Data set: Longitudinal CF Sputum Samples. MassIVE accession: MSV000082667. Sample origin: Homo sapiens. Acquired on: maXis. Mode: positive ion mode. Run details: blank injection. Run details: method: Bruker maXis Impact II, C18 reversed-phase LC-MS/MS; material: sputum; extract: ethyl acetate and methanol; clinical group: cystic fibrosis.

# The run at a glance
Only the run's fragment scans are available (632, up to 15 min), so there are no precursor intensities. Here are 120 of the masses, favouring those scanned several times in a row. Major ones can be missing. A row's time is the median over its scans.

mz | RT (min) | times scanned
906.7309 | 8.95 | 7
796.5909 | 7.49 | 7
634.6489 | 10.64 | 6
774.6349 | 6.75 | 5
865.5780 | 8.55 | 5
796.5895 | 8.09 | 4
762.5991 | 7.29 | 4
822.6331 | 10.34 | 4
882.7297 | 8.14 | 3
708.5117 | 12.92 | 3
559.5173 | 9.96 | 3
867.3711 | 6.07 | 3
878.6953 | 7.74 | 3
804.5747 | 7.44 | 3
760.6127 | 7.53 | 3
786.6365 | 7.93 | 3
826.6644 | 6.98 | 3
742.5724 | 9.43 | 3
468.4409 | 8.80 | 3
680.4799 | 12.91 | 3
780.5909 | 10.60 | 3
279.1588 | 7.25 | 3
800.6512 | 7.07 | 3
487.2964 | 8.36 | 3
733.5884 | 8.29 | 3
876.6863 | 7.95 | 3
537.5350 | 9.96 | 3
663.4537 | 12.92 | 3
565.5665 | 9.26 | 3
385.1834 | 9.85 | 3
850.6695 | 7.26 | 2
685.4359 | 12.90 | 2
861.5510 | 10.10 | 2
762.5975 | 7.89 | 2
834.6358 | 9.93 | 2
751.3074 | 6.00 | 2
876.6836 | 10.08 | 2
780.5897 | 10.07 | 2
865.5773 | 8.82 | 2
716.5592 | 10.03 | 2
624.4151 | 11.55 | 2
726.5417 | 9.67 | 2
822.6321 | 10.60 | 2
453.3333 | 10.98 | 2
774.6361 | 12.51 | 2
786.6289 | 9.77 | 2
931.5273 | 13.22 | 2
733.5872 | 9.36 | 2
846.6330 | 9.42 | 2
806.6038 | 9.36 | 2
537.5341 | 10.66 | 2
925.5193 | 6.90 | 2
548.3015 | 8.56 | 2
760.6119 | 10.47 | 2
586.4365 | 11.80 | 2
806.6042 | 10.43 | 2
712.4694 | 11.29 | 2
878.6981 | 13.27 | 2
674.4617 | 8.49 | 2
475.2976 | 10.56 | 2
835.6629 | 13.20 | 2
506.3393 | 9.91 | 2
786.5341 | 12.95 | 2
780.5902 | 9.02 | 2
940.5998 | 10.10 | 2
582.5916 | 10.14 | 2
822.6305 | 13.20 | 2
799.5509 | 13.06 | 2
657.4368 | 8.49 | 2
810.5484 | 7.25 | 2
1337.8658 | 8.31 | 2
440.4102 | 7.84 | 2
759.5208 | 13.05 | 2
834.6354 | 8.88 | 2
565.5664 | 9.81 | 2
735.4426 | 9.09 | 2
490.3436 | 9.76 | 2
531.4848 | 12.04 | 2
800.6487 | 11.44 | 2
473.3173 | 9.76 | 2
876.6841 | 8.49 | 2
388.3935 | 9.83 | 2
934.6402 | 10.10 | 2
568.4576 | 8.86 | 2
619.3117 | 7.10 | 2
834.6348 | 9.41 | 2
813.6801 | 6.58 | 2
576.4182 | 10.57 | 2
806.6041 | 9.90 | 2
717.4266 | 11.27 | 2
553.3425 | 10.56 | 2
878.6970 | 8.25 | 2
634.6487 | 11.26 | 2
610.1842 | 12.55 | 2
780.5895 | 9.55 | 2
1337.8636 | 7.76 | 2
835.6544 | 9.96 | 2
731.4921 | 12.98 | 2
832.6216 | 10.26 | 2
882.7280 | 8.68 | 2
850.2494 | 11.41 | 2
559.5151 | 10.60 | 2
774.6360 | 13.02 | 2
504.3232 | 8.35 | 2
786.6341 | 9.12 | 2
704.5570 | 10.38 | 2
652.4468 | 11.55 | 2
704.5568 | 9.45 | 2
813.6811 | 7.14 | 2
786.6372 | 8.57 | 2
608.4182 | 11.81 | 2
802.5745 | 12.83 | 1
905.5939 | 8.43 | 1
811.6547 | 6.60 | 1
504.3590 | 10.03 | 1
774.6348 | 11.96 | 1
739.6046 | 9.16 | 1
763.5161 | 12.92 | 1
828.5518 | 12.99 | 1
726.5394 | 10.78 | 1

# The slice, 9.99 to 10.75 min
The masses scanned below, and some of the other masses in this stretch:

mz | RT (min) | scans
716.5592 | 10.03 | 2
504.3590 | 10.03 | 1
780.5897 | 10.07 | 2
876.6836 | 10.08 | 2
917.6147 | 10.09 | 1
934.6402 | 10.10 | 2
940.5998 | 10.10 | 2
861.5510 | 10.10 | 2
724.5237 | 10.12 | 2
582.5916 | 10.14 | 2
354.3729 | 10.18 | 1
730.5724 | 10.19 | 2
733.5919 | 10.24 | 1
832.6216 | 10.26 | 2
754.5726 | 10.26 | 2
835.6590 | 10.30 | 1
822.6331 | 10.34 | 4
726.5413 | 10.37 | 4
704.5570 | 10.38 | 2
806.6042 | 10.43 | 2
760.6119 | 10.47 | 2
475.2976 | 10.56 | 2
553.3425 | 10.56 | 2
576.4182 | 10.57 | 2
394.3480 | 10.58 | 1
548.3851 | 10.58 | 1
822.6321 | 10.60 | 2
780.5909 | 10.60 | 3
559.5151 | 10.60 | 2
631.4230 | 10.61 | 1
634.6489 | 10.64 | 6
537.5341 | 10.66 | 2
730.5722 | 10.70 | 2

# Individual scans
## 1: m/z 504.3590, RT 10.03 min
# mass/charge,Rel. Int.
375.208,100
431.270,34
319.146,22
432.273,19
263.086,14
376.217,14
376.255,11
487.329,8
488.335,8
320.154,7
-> Best ion formula, uncertain: C32H46N3O2+.
Assigned peaks:
  m/z 263.086 C21H11+
  m/z 319.146 C20H19N2O2+
  m/z 375.208 C24H27N2O2+
  m/z 431.270 C28H35N2O2+ loss of C4H11N
  m/z 487.329 C32H43N2O2+ loss of NH3

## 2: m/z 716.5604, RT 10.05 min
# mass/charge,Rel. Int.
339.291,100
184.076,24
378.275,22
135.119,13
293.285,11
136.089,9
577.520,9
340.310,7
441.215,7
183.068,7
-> Best ion formula, uncertain: C40H79NO7P+.
Assigned peaks:
  m/z 293.285 C20H37O+
  m/z 339.291 C21H39O3+
  m/z 577.520 C37H69O4+

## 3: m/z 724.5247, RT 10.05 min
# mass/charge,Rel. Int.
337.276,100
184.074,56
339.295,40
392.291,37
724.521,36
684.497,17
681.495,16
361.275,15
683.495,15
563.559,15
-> Best ion formula, uncertain: C41H75NO7P+. Likely class: Glycerophospholipids.
Assigned peaks:
  m/z 361.275 C23H37O3+
  m/z 683.495 C39H72O7P+ loss of C2H3N
  m/z 684.497 C38H71NO7P+ loss of C3H4
  m/z 724.521 precursor

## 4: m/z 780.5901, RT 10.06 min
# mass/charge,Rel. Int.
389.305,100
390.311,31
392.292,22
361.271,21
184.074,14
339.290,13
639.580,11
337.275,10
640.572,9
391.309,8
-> The ion is C45H83NO7P+.
Assigned peaks:
  m/z 337.275 C21H37O3+
  m/z 339.290 C21H39O3+
  m/z 361.271 C23H37O3+
  m/z 389.305 C25H41O3+
  m/z 639.580 C40H80O3P+
  m/z 640.572 C39H79NO3P+

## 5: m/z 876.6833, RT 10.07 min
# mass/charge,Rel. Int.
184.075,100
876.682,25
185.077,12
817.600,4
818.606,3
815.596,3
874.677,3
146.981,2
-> C52H95NO7P+; most likely C52H94NO7P as [M+H]+. No structure assigned.

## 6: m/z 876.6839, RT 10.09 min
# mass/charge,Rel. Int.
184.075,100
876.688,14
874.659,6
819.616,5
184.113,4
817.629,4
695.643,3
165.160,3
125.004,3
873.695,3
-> [M+H]+ of PC O-44:6, C52H94NO7P (rule-based lipid annotation). Sum composition; the individual chains are not resolved.

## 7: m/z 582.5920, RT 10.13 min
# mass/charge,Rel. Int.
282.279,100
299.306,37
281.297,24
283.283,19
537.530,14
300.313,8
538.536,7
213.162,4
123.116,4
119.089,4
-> [M+NH4]+ of C36H72N2O2; a weak lead is N-[2-(hexadecanoylamino)ethyl]octadecanamide, CCCCCCCCCCCCCCCCCC(=O)NCCNC(=O)CCCCCCCCCCCCCCC or something close to it.
Assigned peaks:
  m/z 123.116 C9H15+
  m/z 213.162 C16H21+
  m/z 282.279 C18H36NO+
  m/z 299.306 C18H39N2O+
  m/z 537.530 C34H69N2O2+ loss of C2H7N

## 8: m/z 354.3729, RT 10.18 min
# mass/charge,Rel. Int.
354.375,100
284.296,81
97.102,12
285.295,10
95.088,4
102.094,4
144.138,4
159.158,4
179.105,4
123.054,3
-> C23H48NO+; most likely C23H47NO as [M+H]+. No structure assigned.
Assigned peaks:
  m/z 97.102 C7H13+
  m/z 144.138 C8H18NO+
  m/z 284.296 C18H38NO+ loss of C5H10
  m/z 354.375 precursor
Candidates for C23H47NO [M+H]+, with the chance of each:
  amylamine-C18:0, CCCCCCCCCCCCCCCCCC(=O)NCCCCC, p=0.11
  N-(3-methylbutyl)octadecanamide, CCCCCCCCCCCCCCCCCC(=O)NCCC(C)C, p=0.04
  N-pentan-3-yloctadecanamide, CCCCCCCCCCCCCCCCCC(=O)NC(CC)CC, p=0.03
  something else, p=0.82

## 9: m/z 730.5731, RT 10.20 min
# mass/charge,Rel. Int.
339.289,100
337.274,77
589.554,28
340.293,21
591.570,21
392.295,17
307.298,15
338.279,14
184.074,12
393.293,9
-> The ion is C41H81NO7P+.
Assigned peaks:
  m/z 307.298 C21H39O+
  m/z 337.274 C21H37O3+
  m/z 339.289 C21H39O3+
  m/z 589.554 C39H73O3+
  m/z 591.570 C39H75O3+

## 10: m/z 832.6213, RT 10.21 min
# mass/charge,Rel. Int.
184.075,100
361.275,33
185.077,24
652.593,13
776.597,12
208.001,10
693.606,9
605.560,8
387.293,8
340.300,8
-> Level 4: C49H87NO7P+.
Assigned peaks:
  m/z 340.300 C24H38N+
  m/z 361.275 C23H37O3+
  m/z 776.597 C46H83NO6P+ loss of C3H4O

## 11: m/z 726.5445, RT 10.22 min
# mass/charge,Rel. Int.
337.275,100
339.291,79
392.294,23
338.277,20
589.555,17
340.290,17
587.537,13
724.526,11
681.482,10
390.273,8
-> C41H77NO7P+; most likely C41H76NO7P as [M+H]+. No structure assigned.
Assigned peaks:
  m/z 337.275 C21H37O3+
  m/z 390.273 C20H41NO4P+
  m/z 587.537 C39H71O3+
  m/z 589.555 C39H73O3+
  m/z 681.482 C39H70O7P+ loss of C2H7N

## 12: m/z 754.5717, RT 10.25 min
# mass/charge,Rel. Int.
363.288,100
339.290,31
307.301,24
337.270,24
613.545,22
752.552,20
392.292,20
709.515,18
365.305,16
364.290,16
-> The ion is C43H81NO7P+. Likely class: Glycerophospholipids.
Assigned peaks:
  m/z 307.301 C21H39O+
  m/z 337.270 C21H37O3+
  m/z 339.290 C21H39O3+
  m/z 363.288 C23H39O3+
  m/z 365.305 C23H41O3+
  m/z 709.515 C41H74O7P+ loss of C2H7N

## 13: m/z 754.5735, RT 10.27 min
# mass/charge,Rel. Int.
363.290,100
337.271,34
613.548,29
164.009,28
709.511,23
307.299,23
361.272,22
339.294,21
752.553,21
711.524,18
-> The ion is C43H81NO7P+.
Assigned peaks:
  m/z 164.009 C4H7NO4P+
  m/z 307.299 C21H39O+
  m/z 337.271 C21H37O3+
  m/z 361.272 C23H37O3+
  m/z 363.290 C23H39O3+
  m/z 709.511 C41H74O7P+ loss of C2H7N
  m/z 711.524 C41H76O7P+ loss of C2H5N

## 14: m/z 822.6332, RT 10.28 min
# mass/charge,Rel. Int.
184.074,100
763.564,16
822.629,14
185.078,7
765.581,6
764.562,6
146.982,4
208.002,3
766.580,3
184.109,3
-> Probably PC O-40:5, C48H88NO7P, as [M+H]+. This scan alone may not settle the call.
Assigned peaks:
  m/z 763.564 C45H80O7P+ loss of C3H9N
  m/z 764.562 C44H79NO7P+ loss of C4H10
  m/z 765.581 C45H82O7P+ loss of C3H7N
  m/z 822.629 precursor

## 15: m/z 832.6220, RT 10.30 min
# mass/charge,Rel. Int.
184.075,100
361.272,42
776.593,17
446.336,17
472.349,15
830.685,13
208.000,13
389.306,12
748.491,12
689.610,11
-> Precursor ion composition C49H87NO7P+; no structure assigned.
Assigned peaks:
  m/z 208.000 C5H7NO6P+
  m/z 361.272 C23H37O3+
  m/z 446.336 C24H49NO4P+
  m/z 776.593 C46H83NO6P+ loss of C3H4O

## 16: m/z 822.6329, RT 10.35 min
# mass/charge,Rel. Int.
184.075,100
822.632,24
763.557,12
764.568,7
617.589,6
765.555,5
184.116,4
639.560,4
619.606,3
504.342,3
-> A weak lead: PC O-40:5, C48H88NO7P, [M+H]+.
Assigned peaks:
  m/z 617.589 C41H77O3+
  m/z 763.557 C45H80O7P+ loss of C3H9N
  m/z 822.632 precursor

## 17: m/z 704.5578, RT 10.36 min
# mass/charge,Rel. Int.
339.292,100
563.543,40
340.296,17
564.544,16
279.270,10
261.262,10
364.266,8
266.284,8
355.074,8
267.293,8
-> Best ion formula, uncertain: C39H79NO7P+.
Assigned peaks:
  m/z 266.284 C18H36N+
  m/z 563.543 C37H71O3+

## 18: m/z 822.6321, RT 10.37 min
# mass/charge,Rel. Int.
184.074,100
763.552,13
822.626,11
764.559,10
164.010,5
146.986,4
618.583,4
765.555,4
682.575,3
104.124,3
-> A weak lead: PC O-40:5, C48H88NO7P, [M+H]+.
Assigned peaks:
  m/z 164.010 C4H7NO4P+
  m/z 618.583 C40H76NO3+
  m/z 764.559 C44H79NO7P+ loss of C4H10
  m/z 822.626 precursor

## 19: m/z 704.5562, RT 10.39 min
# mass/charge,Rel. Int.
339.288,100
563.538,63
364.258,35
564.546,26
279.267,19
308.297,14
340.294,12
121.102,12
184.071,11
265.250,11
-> The ion is C39H79NO7P+. Likely class: Glycerophospholipids.
Assigned peaks:
  m/z 121.102 C9H13+
  m/z 265.250 C18H33O+
  m/z 279.267 C19H35O+
  m/z 339.288 C21H39O3+
  m/z 364.258 C18H39NO4P+
  m/z 563.538 C37H71O3+

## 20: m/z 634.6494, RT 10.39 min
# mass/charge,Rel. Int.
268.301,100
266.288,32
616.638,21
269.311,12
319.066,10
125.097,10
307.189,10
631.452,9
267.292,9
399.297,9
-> Best ion formula, uncertain: C42H84NO2+.
Assigned peaks:
  m/z 125.097 C8H13O+
  m/z 268.301 C18H38N+
  m/z 616.638 C42H82NO+ loss of H2O

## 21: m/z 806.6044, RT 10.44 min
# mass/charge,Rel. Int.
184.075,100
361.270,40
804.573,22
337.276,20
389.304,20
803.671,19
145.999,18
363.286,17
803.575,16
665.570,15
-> Best ion formula, uncertain: C47H85NO7P+.
Assigned peaks:
  m/z 145.999 C4H5NO3P+
  m/z 361.270 C23H37O3+
  m/z 363.286 C23H39O3+
  m/z 389.304 C25H41O3+

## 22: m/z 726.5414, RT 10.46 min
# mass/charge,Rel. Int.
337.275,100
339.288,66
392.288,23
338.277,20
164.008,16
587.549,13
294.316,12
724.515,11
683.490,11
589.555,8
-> The ion is C41H77NO7P+.
Assigned peaks:
  m/z 294.316 C20H40N+
  m/z 337.275 C21H37O3+
  m/z 339.288 C21H39O3+
  m/z 392.288 C20H43NO4P+
  m/z 589.555 C39H73O3+

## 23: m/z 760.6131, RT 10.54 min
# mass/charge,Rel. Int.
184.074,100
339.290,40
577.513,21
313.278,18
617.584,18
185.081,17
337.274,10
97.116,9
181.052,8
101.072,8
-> No annotation.

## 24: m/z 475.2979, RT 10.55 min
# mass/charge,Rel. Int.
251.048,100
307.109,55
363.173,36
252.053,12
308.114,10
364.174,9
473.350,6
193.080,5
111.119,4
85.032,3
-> Best ion formula, uncertain: C28H44O4P+.

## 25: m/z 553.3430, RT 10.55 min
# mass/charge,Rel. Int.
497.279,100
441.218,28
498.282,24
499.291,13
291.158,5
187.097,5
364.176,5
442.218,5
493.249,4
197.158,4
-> C32H51NaO4P+; most likely C32H51O4P as [M+Na]+. No structure assigned. Another ion of the same compound would help confirm this.
Assigned peaks:
  m/z 441.218 C24H35NaO4P+
  m/z 497.279 C28H43NaO4P+ loss of C4H8

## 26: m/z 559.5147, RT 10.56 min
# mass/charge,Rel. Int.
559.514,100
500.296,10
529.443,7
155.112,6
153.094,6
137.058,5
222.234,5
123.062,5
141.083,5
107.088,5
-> The ion is C34H68N2NaO2+. Another ion of the same compound would help confirm this.

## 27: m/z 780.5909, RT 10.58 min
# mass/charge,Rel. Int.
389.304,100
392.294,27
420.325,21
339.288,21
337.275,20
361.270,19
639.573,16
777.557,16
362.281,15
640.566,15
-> Probably PE O-40:5, C45H82NO7P, as [M+H]+.
Assigned peaks:
  m/z 337.275 C21H37O3+
  m/z 339.288 C21H39O3+
  m/z 361.270 C23H37O3+
  m/z 389.304 C25H41O3+
  m/z 639.573 C43H75O3+
  m/z 640.566 C42H74NO3+

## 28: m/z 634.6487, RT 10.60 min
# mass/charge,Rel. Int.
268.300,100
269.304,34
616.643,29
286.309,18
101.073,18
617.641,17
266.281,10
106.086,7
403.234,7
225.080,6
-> C42H84NO2+; most likely C42H83NO2 as [M+H]+. No structure assigned.
Assigned peaks:
  m/z 106.086 C4H12NO2+
  m/z 266.281 C18H36N+
  m/z 268.300 C18H38N+
  m/z 286.309 C18H40NO+
  m/z 616.643 C42H82NO+ loss of H2O
Candidates for C42H83NO2 [M+H]+, with the chance of each:
  N-[(2S,3R)-3-hydroxyoctadecan-2-yl]tetracos-15-enamide, CCCCCCCCC=CCCCCCCCCCCCCCC(=O)NC(C)C(O)CCCCCCCCCCCCCCC, p=0.11
  CCCCCCCCC=CCCCCCCCCCCCCCC(=O)NCCCCCCCCCCCCCCCCCCO (in silico), p=0.06
  something else, p=0.83

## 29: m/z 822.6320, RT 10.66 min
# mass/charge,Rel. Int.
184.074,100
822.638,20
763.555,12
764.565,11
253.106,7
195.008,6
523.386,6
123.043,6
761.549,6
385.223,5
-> A weak lead: PC O-40:5, C48H88NO7P, [M+H]+.
Assigned peaks:
  m/z 123.043 C7H7O2+
  m/z 763.555 C45H80O7P+ loss of C3H9N
  m/z 822.638 precursor

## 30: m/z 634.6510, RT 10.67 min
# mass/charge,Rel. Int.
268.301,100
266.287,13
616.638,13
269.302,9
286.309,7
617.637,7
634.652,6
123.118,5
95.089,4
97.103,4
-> C42H84NO2+; most likely C42H83NO2 as [M+H]+. No structure assigned.
Assigned peaks:
  m/z 123.118 C9H15+
  m/z 268.301 C18H38N+
  m/z 286.309 C18H40NO+
  m/z 616.638 C42H82NO+ loss of H2O
  m/z 634.652 precursor
Candidates for C42H83NO2 [M+H]+, with the chance of each:
  N-[(2S,3R)-3-hydroxyoctadecan-2-yl]tetracos-15-enamide, CCCCCCCCC=CCCCCCCCCCCCCCC(=O)NC(C)C(O)CCCCCCCCCCCCCCC, p=0.11
  CCCCCCCCC=CCCCCCCCCCCCCCC(=O)NCCCCCCCCCCCCCCCCCCO (in silico), p=0.06
  something else, p=0.83

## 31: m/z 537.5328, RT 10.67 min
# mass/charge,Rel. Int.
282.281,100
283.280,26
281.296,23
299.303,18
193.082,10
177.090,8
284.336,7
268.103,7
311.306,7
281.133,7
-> Best ion formula, uncertain: C34H69N2O2+.
Assigned peaks:
  m/z 281.296 C18H37N2+
  m/z 282.281 C18H36NO+
  m/z 299.303 C18H39N2O+
  m/z 311.306 C19H39N2O+
Candidates for C34H68N2O2 [M+H]+, with the chance of each:
  N-[2-(hexadecanoylamino)ethyl]hexadecanamide, CCCCCCCCCCCCCCCC(=O)NCCNC(=O)CCCCCCCCCCCCCCC, p=0.29
  something else, p=0.71

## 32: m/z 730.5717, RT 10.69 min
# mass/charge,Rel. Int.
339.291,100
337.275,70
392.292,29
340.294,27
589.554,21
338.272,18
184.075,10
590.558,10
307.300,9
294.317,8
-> The ion is C41H81NO7P+.
Assigned peaks:
  m/z 294.317 C20H40N+
  m/z 307.300 C21H39O+
  m/z 589.554 C39H73O3+

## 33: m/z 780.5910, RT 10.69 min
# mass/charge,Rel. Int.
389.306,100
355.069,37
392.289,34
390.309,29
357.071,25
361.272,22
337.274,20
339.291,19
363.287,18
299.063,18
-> Best ion formula, uncertain: C45H83NO7P+. Likely class: Glycerophospholipids.
Assigned peaks:
  m/z 337.274 C21H37O3+
  m/z 361.272 C23H37O3+
  m/z 363.287 C23H39O3+
  m/z 389.306 C25H41O3+
  m/z 392.289 C20H43NO4P+

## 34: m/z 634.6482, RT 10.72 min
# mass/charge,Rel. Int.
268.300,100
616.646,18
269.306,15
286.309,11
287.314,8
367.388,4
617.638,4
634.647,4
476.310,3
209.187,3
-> The ion is C42H84NO2+. This scan alone may not settle the call.
Assigned peaks:
  m/z 268.300 C18H38N+
  m/z 286.309 C18H40NO+
  m/z 634.647 precursor

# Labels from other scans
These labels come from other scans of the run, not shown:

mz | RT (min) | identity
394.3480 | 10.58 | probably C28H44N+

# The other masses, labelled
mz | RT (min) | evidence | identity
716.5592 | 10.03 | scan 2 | tentatively C40H79NO7P+
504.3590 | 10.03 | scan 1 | tentatively C32H46N3O2+
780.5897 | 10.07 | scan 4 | C45H83NO7P+
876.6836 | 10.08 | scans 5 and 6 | PC O-44:6, C52H94NO7P [M+H]+
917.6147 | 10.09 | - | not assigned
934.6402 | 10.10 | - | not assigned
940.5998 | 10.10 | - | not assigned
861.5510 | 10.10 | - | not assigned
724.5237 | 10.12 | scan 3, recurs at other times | tentatively C41H75NO7P+ (perhaps background, or a peak's tail)
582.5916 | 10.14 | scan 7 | tentatively N-[2-(hexadecanoylamino)ethyl]octadecanamide or an isomer, C36H72N2O2 [M+NH4]+, usually a lab contaminant
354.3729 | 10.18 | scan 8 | probably C23H47NO [M+H]+
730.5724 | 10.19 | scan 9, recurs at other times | C41H81NO7P+ (perhaps background, or a peak's tail)
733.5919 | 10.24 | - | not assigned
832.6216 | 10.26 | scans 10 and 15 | C49H87NO7P+
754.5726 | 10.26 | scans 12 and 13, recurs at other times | C43H81NO7P+ (perhaps background, or a peak's tail)
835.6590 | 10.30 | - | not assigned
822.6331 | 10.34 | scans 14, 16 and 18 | likely PC O-40:5, C48H88NO7P [M+H]+
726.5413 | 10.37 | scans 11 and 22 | probably C41H76NO7P [M+H]+
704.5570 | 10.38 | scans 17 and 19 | tentatively C39H79NO7P+
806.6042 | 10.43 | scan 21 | tentatively C47H85NO7P+
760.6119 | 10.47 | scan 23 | not assigned
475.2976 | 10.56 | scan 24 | tentatively C28H44O4P+
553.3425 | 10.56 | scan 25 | probably C32H51O4P [M+Na]+
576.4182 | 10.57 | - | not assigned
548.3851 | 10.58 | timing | probably [M+NH4]+ of the molecule that gives 553.3425 (C32H51O4P)
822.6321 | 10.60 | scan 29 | tentatively PC O-40:5, C48H88NO7P [M+H]+
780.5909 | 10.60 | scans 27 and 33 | likely PE O-40:5, C45H82NO7P [M+H]+
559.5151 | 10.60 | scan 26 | probably C34H68N2NaO2+
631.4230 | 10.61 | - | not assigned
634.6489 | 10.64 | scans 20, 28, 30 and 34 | probably C42H83NO2 [M+H]+
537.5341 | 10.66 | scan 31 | tentatively C34H69N2O2+
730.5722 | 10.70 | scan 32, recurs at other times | C41H81NO7P+ (perhaps background, or a peak's tail)

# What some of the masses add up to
- At 10.56 min, 2 masses probably come from one molecule, C32H51O4P: 553.3425 [M+Na]+ and 548.3851 [M+NH4]+.